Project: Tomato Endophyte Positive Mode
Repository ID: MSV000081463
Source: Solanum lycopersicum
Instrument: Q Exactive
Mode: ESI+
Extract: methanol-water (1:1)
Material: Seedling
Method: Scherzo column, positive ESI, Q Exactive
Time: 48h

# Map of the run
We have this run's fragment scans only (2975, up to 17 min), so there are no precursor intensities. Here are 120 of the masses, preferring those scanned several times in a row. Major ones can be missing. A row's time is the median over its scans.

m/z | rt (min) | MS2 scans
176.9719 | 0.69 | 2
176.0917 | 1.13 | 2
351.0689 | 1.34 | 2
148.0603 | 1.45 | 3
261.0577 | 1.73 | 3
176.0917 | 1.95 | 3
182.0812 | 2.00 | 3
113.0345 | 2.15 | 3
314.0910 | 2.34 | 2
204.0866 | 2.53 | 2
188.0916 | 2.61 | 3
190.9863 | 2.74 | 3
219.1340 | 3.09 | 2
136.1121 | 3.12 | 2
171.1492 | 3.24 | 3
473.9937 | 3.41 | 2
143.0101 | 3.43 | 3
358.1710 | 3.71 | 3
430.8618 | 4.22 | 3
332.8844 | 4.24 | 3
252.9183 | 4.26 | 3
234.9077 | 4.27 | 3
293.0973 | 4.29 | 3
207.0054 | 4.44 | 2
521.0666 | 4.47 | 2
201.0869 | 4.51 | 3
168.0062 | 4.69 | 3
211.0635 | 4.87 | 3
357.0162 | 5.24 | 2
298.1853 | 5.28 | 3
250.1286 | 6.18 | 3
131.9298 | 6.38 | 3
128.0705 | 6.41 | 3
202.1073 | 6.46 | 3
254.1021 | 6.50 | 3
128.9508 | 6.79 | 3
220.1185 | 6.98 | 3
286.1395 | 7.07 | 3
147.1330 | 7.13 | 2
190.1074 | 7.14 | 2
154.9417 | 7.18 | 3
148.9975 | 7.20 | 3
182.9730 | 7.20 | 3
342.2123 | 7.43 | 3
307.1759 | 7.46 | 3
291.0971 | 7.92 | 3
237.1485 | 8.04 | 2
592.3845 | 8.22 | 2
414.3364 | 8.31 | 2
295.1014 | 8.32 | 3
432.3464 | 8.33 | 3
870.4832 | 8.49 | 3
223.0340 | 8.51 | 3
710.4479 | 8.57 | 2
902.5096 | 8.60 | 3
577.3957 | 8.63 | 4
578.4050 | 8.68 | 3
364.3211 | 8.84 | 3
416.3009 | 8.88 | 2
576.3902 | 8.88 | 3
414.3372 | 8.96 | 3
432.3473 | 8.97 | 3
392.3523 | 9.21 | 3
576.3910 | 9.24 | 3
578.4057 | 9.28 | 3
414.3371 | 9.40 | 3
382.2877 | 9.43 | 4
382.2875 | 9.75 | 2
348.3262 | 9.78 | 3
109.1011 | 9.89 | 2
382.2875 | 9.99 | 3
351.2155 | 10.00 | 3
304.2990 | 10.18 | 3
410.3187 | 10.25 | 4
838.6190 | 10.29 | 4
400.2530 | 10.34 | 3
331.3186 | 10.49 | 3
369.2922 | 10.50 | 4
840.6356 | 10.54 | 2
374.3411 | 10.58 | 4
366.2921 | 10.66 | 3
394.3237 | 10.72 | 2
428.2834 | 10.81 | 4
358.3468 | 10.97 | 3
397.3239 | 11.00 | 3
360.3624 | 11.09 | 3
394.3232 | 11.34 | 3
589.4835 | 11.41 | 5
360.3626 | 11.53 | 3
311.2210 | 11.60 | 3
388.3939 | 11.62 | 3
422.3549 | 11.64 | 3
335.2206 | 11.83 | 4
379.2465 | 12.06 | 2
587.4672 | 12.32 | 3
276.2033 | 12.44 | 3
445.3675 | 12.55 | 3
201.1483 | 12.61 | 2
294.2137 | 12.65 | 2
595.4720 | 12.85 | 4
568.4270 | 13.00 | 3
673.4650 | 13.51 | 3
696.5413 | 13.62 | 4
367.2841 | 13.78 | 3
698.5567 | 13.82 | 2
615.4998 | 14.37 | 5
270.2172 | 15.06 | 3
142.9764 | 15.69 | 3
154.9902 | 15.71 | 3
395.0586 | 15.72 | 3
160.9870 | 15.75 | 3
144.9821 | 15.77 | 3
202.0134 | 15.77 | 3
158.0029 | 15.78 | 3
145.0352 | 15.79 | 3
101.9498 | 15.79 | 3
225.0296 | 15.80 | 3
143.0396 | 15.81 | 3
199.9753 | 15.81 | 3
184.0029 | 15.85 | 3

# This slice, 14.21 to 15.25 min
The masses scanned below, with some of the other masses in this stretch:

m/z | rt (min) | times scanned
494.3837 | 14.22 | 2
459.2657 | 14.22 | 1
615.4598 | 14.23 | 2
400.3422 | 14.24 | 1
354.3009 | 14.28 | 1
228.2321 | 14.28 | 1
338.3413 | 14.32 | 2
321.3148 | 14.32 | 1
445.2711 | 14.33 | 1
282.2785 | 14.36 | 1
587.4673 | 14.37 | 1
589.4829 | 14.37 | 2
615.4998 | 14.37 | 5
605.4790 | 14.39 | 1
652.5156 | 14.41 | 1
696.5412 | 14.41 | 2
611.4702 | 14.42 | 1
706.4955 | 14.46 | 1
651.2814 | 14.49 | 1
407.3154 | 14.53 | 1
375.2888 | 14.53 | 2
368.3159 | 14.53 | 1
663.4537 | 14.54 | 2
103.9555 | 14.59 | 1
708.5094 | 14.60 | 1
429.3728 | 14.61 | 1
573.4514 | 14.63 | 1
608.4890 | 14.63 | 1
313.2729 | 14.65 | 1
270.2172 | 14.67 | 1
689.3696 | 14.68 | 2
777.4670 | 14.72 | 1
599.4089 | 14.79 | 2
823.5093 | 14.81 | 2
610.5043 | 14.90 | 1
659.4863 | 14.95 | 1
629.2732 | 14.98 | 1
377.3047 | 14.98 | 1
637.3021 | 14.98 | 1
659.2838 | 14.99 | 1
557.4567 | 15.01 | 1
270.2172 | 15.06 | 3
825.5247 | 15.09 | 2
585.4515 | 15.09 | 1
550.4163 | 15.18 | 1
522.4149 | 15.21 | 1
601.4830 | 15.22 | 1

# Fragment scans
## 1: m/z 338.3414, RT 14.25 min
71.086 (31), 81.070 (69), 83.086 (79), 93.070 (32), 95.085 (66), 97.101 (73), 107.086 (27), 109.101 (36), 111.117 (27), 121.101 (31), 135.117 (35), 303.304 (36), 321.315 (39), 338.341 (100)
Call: Losses from the precursor: NH3 to 321.315, H2O + NH3 to 303.304. Fragments: 321.315 C22H41O+, 303.304 C22H39+, 97.101 C7H13+, 95.085 C7H11+, 83.086 C6H11+, 81.070 C6H9+. C22H44NO+; most likely C22H43NO as [M+H]+. No structure assigned. Estimated probability 0.97. Class: Fatty Acyls.

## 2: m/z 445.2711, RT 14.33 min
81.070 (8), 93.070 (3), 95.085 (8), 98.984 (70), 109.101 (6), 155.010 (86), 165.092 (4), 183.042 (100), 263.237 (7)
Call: Formula candidates: C23H42O6P+ 0.80. Top candidate: [M+H]+ of C23H41O6P. If C23H42O6P+: assigned product ions: 183.042 C5H12O5P+, 155.010 C3H8O5P+, 98.984 H4O4P+, 81.070 C6H9+.

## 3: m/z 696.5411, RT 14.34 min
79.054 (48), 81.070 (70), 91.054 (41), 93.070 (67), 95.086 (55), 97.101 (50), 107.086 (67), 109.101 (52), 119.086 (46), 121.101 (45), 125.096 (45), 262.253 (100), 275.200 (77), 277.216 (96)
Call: Tentative composition C40H74NO8+. This scan alone may not settle the call. Estimated probability 0.81.

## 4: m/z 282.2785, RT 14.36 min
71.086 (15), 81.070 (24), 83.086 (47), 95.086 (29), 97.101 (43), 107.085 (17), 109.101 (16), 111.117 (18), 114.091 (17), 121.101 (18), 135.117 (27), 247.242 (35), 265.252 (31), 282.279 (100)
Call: Losses from the precursor: NH3 to 265.252, H2O + NH3 to 247.242. Assigned product ions: 247.242 C18H31+, 97.101 C7H13+, 83.086 C6H11+. Tentatively the lipid FA 18:1 amide (C18H35NO, [M+H]+). Estimated probability 0.52.

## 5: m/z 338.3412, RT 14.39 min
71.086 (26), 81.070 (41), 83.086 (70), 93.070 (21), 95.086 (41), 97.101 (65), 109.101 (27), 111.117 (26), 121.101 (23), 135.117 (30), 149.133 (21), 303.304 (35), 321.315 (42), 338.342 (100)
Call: Losses from the precursor: NH3 to 321.315, H2O + NH3 to 303.304. Peaks explained: 321.315 C22H41O+, 303.304 C22H39+, 97.101 C7H13+, 95.086 C7H11+, 83.086 C6H11+, 81.070 C6H9+. C22H44NO+; most likely C22H43NO as [M+H]+. No structure assigned. Estimated probability 0.98. Class: Fatty Acyls.

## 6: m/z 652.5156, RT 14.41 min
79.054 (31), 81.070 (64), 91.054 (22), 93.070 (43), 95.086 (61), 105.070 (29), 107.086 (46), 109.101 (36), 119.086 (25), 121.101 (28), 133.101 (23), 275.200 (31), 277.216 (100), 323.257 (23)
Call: Tentative composition C38H70NO7+. This scan alone may not settle the call. Estimated probability 0.69.

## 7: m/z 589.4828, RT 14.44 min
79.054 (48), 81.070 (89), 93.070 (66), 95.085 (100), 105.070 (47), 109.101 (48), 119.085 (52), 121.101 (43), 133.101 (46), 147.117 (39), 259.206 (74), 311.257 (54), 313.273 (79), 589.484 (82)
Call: Tentative composition C37H65O5+. This scan alone may not settle the call. Estimated probability 0.77.

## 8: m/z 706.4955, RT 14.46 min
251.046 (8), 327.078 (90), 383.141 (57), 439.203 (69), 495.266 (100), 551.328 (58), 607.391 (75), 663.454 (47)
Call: Formula candidates: C44H69NO4P+ 0.11.

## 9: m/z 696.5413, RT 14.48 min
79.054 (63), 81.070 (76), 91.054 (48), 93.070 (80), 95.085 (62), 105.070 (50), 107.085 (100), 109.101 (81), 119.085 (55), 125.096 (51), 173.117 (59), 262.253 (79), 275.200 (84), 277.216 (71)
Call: Tentatively the lipid HexCer 34:2;O3 (C40H75NO9, [M+H-H2O]+). This scan alone may not settle the call. Estimated probability 0.69.

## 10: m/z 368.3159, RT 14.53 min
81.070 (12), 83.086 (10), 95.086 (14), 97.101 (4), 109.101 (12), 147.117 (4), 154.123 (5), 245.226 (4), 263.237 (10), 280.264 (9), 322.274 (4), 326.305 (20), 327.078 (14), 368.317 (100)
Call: Losses from the precursor: C2H2O to 326.305, C2H6O to 322.274. Tentative composition C22H42NO3+. Estimated probability 0.72.

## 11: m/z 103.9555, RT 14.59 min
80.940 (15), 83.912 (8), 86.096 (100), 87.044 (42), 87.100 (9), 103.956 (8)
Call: Unassigned.

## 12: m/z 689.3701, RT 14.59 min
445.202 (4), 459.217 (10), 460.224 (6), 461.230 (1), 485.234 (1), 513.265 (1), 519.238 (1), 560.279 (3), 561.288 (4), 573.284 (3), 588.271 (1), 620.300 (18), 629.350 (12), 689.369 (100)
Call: Losses from the precursor: C2H4O2 to 629.350. Fragment formulas: 629.350 C40H45N4O3+, 573.284 C36H37N4O3+, 460.224 C27H30N3O4+. Tentative composition C42H49N4O5+. Estimated probability 0.50.

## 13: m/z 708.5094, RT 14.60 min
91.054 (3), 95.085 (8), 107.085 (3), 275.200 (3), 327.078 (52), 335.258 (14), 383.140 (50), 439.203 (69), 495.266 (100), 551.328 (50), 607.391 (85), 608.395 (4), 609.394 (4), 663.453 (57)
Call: Losses from the precursor: C2H7N to 663.453. By mass alone: 95.085 C7H11+. Formula candidates: C46H66N3O3+ 0.11.

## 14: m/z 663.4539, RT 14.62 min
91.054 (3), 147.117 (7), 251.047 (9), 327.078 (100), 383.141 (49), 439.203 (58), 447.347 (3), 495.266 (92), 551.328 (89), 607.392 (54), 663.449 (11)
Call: Losses from the precursor: C4H8 to 607.392. Formula candidates: C42H64O4P+ 0.61. Top candidate: [M+H]+ of C42H63O4P. If C42H64O4P+: fragments: 607.392 C38H56O4P+, 551.328 C34H48O4P+, 495.266 C30H40O4P+, 439.203 C26H32O4P+, 383.141 C22H24O4P+, 327.078 C18H16O4P+.

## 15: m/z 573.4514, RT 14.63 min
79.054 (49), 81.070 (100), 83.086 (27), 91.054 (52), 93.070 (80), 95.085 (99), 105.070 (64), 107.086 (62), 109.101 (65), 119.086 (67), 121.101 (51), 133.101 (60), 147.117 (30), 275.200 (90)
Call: The ion is C36H61O5+. This scan alone may not settle the call. Estimated probability 0.95.

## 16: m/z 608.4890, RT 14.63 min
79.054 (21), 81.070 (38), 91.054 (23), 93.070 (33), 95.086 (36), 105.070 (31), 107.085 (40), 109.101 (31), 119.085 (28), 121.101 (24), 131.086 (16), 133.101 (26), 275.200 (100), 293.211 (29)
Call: Fragment formulas: 275.200 C18H27O2+, 109.101 C8H13+, 107.085 C8H11+, 95.086 C7H11+, 93.070 C7H9+, 81.070 C6H9+. Tentative composition C36H66NO6+.

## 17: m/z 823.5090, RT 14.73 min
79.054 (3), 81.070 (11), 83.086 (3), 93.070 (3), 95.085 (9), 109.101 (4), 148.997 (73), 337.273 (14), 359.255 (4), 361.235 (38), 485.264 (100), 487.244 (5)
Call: By mass alone: 95.085 C7H11+, 81.070 C6H9+.

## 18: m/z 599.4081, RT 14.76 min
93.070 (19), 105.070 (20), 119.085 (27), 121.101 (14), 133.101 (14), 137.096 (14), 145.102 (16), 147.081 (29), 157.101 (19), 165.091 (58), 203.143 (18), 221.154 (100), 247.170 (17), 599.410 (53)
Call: Tentative composition C40H55O4+. Estimated probability 0.81.

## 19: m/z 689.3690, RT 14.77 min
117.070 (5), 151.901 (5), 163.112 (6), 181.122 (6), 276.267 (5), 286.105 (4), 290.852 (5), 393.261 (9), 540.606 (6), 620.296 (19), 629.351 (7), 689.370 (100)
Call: By mass alone: 163.112 C11H15O+, 117.070 C9H9+.

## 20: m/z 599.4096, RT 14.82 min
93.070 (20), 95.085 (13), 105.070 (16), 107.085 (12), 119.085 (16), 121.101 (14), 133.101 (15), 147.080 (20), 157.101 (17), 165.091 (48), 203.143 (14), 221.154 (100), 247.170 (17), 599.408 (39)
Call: Tentative composition C40H55O4+. Estimated probability 0.81.

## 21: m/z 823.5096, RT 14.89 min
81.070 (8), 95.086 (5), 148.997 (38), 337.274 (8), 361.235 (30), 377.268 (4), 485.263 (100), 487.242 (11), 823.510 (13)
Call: By mass alone: 95.086 C7H11+, 81.070 C6H9+.

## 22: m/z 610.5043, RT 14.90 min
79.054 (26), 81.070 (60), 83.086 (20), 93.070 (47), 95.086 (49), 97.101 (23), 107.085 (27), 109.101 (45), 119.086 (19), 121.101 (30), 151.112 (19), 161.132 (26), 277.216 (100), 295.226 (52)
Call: Assigned ions: 295.226 C18H31O3+, 277.216 C18H29O2+, 109.101 C8H13+, 95.086 C7H11+, 93.070 C7H9+, 81.070 C6H9+. C36H68NO6+; most likely C36H64O6 as [M+NH4]+. No structure assigned. Estimated probability 0.74.

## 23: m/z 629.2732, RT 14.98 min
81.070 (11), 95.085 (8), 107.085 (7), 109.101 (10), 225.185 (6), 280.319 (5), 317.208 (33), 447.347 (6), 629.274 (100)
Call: Tentative composition C36H38N4NaO5+. This ion alone may not settle the call.

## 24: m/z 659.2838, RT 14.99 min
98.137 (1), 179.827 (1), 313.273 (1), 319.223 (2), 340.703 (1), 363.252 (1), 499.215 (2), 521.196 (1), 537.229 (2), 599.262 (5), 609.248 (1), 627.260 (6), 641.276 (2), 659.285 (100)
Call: Losses from the precursor: H2O to 641.276, CH4O to 627.260, C2H4O2 to 599.262. Tentative composition C37H40N4NaO6+. Estimated probability 0.75. Class: Tetrapyrroles and derivatives. This ion alone may not settle the call.

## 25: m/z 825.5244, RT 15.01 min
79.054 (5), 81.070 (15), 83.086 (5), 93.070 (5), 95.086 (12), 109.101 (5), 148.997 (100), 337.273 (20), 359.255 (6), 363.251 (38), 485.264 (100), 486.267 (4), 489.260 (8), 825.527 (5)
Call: By mass alone: 109.101 C8H13+, 95.086 C7H11+, 83.086 C6H11+, 81.070 C6H9+.

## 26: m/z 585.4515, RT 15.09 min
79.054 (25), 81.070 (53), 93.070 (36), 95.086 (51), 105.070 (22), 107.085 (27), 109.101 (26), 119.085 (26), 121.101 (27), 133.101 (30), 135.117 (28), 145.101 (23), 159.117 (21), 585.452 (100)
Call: Assigned ions: 135.117 C10H15+, 133.101 C10H13+, 121.101 C9H13+, 95.086 C7H11+, 93.070 C7H9+, 81.070 C6H9+. Tentative composition C37H61O5+.

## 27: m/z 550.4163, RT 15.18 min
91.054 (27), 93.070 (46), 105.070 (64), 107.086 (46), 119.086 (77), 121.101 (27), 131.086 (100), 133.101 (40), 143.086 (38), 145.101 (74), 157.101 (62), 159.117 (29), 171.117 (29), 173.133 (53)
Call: By mass alone: 157.101 C12H13+, 145.101 C11H13+, 131.086 C10H11+, 119.086 C9H11+, 105.070 C8H9+.

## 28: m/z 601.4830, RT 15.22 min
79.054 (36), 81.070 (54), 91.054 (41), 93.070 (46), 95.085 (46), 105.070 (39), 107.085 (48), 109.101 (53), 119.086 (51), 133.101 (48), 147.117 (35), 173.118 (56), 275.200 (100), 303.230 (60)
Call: Fragment formulas: 303.230 C20H31O2+, 275.200 C18H27O2+, 173.118 C9H17O3+. Tentative composition C38H65O5+. Estimated probability 0.86.

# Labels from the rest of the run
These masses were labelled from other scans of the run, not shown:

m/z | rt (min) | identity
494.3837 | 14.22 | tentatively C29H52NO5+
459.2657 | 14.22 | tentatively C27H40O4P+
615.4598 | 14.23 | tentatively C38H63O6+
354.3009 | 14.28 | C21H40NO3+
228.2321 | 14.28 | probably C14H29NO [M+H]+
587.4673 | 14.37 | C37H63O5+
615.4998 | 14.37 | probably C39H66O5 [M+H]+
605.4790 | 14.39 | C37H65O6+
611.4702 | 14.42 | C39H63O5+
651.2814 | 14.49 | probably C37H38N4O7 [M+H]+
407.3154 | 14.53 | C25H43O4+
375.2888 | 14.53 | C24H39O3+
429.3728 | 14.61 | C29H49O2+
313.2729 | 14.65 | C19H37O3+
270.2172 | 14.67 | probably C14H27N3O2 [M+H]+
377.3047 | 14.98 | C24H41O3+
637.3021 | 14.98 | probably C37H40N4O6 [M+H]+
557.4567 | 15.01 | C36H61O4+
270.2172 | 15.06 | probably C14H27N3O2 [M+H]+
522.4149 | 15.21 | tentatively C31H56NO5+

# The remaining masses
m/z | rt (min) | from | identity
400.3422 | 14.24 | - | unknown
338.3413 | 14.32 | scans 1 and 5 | probably C22H43NO [M+H]+
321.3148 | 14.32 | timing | probably [M+H-NH3]+ of the molecule that gives 338.3413 (C22H43NO)
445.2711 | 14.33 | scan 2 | unknown
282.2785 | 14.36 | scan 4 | tentatively FA 18:1 amide, C18H35NO [M+H]+, usually a lab contaminant
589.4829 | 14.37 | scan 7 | tentatively C37H65O5+
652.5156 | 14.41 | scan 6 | tentatively C38H70NO7+
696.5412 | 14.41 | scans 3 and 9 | tentatively HexCer 34:2;O3, C40H75NO9 [M+H-H2O]+
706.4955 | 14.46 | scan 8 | unknown
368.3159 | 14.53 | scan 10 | tentatively C22H42NO3+
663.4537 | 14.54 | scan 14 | unknown
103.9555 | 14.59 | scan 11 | unknown
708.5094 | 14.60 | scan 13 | unknown
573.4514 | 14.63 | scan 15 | probably C36H61O5+
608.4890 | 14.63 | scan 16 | tentatively C36H66NO6+
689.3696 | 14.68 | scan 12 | tentatively C42H49N4O5+
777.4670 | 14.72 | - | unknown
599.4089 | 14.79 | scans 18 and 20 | tentatively C40H55O4+
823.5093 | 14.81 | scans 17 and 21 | unknown
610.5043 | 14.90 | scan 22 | probably C36H64O6 [M+NH4]+
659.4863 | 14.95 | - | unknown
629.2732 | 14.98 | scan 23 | tentatively C36H38N4NaO5+
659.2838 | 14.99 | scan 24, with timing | probably [M+Na]+ of the molecule that gives 637.3021 (C37H40N4O6)
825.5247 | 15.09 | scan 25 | unknown
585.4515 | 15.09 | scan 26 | tentatively C37H61O5+
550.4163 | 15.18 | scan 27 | unknown
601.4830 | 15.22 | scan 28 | tentatively C38H65O5+

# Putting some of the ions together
- At 14.32 min, 2 masses probably come from one molecule, C22H43NO: 338.3413 [M+H]+ and 321.3148 [M+H-NH3]+.
- At 14.98 min, 2 masses probably come from one molecule, C37H40N4O6: 637.3021 [M+H]+ and 659.2838 [M+Na]+.